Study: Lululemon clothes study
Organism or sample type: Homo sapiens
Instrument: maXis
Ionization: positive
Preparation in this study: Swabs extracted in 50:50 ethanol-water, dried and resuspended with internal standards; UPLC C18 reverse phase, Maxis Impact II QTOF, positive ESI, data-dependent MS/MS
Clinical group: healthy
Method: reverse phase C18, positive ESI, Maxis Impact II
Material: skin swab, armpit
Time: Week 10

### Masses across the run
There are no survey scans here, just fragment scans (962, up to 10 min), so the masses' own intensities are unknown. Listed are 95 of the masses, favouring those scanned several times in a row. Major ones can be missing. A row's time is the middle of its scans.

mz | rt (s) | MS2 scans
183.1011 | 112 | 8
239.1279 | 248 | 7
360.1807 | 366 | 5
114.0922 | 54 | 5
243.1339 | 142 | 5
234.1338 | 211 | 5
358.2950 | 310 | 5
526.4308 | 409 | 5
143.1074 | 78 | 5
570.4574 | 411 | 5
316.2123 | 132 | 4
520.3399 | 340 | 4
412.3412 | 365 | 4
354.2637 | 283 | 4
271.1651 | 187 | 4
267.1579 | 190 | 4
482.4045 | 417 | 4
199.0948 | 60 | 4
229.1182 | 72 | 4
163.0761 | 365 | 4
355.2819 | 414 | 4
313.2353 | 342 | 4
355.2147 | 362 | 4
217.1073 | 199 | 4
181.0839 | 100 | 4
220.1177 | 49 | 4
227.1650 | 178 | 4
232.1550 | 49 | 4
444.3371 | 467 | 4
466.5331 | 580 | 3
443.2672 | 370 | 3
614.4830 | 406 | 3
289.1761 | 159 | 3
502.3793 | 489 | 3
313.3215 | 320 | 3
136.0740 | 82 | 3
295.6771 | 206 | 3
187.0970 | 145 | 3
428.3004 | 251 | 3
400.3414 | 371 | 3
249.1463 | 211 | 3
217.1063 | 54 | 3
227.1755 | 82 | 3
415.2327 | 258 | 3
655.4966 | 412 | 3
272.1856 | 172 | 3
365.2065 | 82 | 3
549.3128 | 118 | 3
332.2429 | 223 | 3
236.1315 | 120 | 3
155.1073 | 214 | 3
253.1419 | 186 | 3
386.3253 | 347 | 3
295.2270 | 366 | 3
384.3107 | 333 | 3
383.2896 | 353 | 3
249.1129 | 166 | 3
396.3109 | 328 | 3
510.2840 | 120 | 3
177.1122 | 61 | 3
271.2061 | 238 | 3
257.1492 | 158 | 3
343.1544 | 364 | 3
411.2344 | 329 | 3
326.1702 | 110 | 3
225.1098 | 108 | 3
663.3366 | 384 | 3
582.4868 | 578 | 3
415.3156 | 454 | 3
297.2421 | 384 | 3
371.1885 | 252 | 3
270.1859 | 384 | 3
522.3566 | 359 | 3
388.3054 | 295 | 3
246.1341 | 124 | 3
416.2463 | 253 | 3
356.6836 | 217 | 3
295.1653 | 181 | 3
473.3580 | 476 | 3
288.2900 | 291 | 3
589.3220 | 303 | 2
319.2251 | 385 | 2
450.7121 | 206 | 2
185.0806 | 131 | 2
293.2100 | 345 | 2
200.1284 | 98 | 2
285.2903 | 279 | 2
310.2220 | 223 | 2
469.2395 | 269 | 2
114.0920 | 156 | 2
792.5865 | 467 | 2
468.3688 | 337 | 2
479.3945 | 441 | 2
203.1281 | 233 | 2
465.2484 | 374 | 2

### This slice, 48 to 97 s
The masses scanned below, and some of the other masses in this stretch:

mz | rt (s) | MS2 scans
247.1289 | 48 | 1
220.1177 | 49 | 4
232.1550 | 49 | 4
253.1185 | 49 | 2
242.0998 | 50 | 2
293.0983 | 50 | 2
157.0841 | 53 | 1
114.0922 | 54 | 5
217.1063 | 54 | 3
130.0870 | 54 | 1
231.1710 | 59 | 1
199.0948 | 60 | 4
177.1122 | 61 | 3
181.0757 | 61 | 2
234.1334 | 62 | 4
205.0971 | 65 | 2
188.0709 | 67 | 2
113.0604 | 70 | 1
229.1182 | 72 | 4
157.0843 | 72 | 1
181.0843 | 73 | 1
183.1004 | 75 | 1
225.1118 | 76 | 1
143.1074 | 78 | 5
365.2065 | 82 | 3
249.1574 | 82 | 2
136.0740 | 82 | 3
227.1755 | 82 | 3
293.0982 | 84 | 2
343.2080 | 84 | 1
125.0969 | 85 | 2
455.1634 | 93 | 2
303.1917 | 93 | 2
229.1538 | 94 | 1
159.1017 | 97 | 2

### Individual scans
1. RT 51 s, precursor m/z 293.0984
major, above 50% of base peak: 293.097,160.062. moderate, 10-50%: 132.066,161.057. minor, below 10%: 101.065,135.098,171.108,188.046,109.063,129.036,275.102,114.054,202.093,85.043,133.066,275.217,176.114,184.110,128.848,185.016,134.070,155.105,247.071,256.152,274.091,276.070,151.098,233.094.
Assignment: [M+H]+ of C10H16N2O8; best candidate, uncertain: EDTA, O=C(O)CN(CCN(CC(=O)O)CC(=O)O)CC(=O)O. Estimated probability 0.61. Class: Carboxylic acids and derivatives.
Candidates for C10H16N2O8 [M+H]+, with the chance of each:
- EDTA, O=C(O)CN(CCN(CC(=O)O)CC(=O)O)CC(=O)O, p=0.61
- none of these, p=0.39
Fragment ions:
- m/z 293.097 C10H17N2O8+ (precursor)
- m/z 276.070 C10H14NO8+ (NH3 lost)
- m/z 161.057 C5H9N2O4+ (C5H8O4 lost)
- m/z 160.062 C6H10NO4+ (C4H7NO4 lost)
- m/z 151.098 C6H15O4+ (C4H2N2O4 lost)
- m/z 133.066 C9H9O+
- m/z 132.066 C5H10NO3+ (C5H7NO5 lost)
- m/z 114.054 C5H8NO2+ (C5H9NO6 lost)
- m/z 109.063 C7H9O+ (C3H8N2O7 lost)

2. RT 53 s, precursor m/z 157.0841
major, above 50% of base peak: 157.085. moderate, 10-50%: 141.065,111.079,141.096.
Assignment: Ion formula probably C6H14NaO3+. This ion alone may not settle the call.

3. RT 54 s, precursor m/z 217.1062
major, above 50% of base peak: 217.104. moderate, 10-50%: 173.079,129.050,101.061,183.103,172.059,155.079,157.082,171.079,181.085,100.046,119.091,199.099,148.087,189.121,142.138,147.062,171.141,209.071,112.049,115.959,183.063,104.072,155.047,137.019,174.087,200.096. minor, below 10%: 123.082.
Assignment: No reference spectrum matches. No formula scored well. Neutral losses: 2 H2O to 181.085. By mass alone: 112.049 C4H6N3O+.

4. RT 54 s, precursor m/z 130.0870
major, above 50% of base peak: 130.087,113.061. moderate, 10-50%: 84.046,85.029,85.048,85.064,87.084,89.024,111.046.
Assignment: The ion is C6H12NO2+. Estimated probability 0.99.
Fragment ions:
- m/z 130.087 C6H12NO2+ (precursor)
- m/z 113.061 C6H9O2+ (NH3 lost)
- m/z 85.064 C5H9O+ (CH3NO lost)
- m/z 85.029 C4H5O2+ (C2H7N lost)
- m/z 84.046 C4H6NO+ (C2H6O lost)

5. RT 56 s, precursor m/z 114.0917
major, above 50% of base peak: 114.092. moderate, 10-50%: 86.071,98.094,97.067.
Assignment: Ion formula probably C6H12NO+.

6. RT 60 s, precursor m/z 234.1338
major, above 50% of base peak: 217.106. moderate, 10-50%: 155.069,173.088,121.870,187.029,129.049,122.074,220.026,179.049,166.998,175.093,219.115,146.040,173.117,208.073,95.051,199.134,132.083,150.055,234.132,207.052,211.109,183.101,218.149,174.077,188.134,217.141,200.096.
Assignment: Ion formula probably C10H20NO5+. Much of the strong signal is not assigned to this ion.

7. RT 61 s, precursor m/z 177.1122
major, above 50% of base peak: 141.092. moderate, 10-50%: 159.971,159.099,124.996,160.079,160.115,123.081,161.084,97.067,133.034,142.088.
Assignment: Ion C8H17O4+, likely [M+H]+ of C8H16O4; structure open. Much of the strong signal is not assigned to this ion.

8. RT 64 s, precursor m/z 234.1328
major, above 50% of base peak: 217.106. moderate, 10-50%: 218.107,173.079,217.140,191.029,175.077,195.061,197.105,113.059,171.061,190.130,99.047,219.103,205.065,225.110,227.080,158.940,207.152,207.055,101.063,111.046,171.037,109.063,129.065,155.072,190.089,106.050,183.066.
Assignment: Ion formula probably C10H20NO5+. Much of the strong signal is not assigned to this ion.

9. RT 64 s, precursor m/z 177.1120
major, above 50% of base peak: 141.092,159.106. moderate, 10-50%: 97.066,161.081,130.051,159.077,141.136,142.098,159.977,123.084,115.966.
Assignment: Ion C8H17O4+, likely [M+H]+ of C8H16O4; structure open.

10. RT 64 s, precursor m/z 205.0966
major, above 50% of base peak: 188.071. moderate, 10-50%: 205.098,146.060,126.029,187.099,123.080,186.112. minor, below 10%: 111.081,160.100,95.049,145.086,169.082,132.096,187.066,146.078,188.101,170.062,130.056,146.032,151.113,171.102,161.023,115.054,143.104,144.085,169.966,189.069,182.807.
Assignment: Ion C11H13N2O2+, likely [M+H]+ of C11H12N2O2; structure open. Estimated probability 0.83.
Fragment ions:
- m/z 205.098 C11H13N2O2+ (precursor)
- m/z 188.071 C11H10NO2+ (NH3 lost)
- m/z 170.062 C11H8NO+ (H2O + NH3 lost)
- m/z 146.060 C9H8NO+ (C2H5NO lost)
- m/z 123.080 C8H11O+ (C3H2N2O lost)
- m/z 115.054 C9H7+ (C2H6N2O2 lost)
- m/z 111.081 C7H11O+ (C4H2N2O lost)
- m/z 95.049 C6H7O+ (C5H6N2O lost)

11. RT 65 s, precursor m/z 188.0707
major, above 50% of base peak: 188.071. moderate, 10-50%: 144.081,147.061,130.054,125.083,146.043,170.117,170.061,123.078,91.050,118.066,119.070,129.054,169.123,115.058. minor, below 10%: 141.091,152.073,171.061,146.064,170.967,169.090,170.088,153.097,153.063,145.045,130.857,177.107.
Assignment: Appears at about the same time as scan 10, and the two masses fit one molecule, C11H12N2O2, as [M+H]+ there and [M+H-NH3]+ here. That would make the ion C11H10NO2+.

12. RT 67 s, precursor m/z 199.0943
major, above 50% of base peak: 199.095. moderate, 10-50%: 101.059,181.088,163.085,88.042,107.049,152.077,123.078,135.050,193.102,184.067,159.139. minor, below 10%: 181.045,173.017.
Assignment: Comes out with scan 7, and together they fit one molecule, C8H16O4, as [M+H]+ there and [M+Na]+ here. The ion is then C8H16NaO4+.

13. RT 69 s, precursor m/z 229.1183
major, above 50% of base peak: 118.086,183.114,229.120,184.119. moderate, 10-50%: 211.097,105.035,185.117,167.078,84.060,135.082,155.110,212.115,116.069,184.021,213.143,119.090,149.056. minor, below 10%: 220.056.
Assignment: Ion C10H17N2O4+, likely [M+H]+ of C10H16N2O4; structure open. This scan alone may not settle the call. Estimated probability 0.85.
Candidates for C10H16N2O4 [M+H]+, with the chance of each:
- Pyroglutamylvaline, CC(C)C(NC(=O)C1CCC(=O)N1)C(=O)O, p=0.25
- none of these, p=0.75
Fragment ions:
- m/z 229.120 C10H17N2O4+ (precursor)
- m/z 183.114 C9H15N2O2+ (CH2O2 lost)
- m/z 149.056 C4H9N2O4+ (C6H8 lost)
- m/z 118.086 C5H12NO2+ (C5H5NO2 lost)
- m/z 116.069 C5H10NO2+ (C5H7NO2 lost)
- m/z 105.035 C7H5O+

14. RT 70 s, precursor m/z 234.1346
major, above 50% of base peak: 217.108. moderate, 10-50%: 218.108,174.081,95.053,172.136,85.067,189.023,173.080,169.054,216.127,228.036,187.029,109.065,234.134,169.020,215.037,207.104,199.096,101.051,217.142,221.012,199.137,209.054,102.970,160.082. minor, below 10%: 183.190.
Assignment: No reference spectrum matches. No formula scored well. Neutral losses: NH3 to 217.108, H2O + NH3 to 199.096.

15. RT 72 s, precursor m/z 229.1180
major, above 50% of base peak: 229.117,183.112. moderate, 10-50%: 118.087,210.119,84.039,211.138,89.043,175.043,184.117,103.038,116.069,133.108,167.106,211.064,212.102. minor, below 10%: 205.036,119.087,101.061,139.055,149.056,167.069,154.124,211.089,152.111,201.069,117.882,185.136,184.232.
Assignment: The ion is C10H17N2O4+. This scan alone may not settle the call.

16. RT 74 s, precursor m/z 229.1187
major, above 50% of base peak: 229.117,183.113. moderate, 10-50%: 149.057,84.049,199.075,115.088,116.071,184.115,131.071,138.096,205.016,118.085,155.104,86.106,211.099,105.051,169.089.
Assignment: Ion C10H17N2O4+, likely [M+H]+ of C10H16N2O4; structure open. Estimated probability 0.81. Class: Carboxylic acids and derivatives.
Candidates for C10H16N2O4 [M+H]+, with the chance of each:
- Pyroglutamylvaline, CC(C)C(NC(=O)C1CCC(=O)N1)C(=O)O, p=0.41
- none of these, p=0.59
Fragment ions:
- m/z 229.117 C10H17N2O4+ (precursor)
- m/z 183.113 C9H15N2O2+ (CH2O2 lost)
- m/z 149.057 C4H9N2O4+ (C6H8 lost)
- m/z 131.071 C6H11O3+ (C4H6N2O lost)
- m/z 118.085 C5H12NO2+ (C5H5NO2 lost)
- m/z 116.071 C5H10NO2+ (C5H7NO2 lost)
- m/z 115.088 C5H11N2O+ (C5H6O3 lost)

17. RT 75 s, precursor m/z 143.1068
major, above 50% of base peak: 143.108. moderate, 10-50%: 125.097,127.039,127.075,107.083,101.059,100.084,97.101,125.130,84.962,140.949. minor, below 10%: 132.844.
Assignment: Ion C8H15O2+, likely [M+H]+ of C8H14O2; structure open.

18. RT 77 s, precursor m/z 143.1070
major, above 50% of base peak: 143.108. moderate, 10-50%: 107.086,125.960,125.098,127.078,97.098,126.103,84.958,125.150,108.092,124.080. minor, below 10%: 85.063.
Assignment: Ion C8H15O2+, likely [M+H]+ of C8H14O2; structure open.

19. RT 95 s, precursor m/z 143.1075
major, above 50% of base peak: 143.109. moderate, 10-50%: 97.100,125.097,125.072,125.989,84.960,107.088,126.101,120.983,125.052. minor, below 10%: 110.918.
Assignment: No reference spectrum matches. No formula scored well. Neutral losses: H2O to 125.097.

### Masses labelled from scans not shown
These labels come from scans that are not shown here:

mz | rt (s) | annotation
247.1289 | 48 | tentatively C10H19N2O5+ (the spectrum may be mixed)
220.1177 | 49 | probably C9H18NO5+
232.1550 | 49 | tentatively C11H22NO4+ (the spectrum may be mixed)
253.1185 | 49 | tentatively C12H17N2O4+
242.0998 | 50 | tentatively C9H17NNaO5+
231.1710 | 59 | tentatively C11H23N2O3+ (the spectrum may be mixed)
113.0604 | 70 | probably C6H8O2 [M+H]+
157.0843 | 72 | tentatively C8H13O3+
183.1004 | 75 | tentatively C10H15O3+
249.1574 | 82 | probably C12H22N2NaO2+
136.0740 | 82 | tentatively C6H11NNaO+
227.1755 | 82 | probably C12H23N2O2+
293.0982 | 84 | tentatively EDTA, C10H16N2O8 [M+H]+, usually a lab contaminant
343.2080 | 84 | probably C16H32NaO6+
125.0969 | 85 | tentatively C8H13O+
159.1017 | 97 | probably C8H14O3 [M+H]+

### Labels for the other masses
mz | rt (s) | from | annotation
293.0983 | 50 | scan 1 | tentatively EDTA, C10H16N2O8 [M+H]+, usually a lab contaminant
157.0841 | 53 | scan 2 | tentatively C6H14NaO3+
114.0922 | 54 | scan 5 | tentatively C6H12NO+
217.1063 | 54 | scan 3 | unknown
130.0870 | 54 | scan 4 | C6H12NO2+
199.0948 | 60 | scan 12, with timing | probably [M+Na]+ of the molecule that gives 177.1122 (C8H16O4)
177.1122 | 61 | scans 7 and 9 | probably C8H16O4 [M+H]+ (the spectrum may be mixed)
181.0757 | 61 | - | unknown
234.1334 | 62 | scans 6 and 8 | tentatively C10H20NO5+ (the spectrum may be mixed)
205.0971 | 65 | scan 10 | probably C11H12N2O2 [M+H]+
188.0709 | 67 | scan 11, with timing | probably [M+H-NH3]+ of the molecule that gives 205.0971 (C11H12N2O2)
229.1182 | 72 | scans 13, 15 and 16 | probably C10H16N2O4 [M+H]+
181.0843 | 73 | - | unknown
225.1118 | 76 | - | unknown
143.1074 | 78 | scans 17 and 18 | probably C8H14O2 [M+H]+
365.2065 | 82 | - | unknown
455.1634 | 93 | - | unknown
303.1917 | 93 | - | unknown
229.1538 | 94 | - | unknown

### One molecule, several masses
- At 61 s, 2 masses probably come from one molecule, C8H16O4: 177.1122 [M+H]+ and 199.0948 [M+Na]+.
- At 65 s, 2 masses probably come from one molecule, C11H12N2O2: 205.0971 [M+H]+ and 188.0709 [M+H-NH3]+.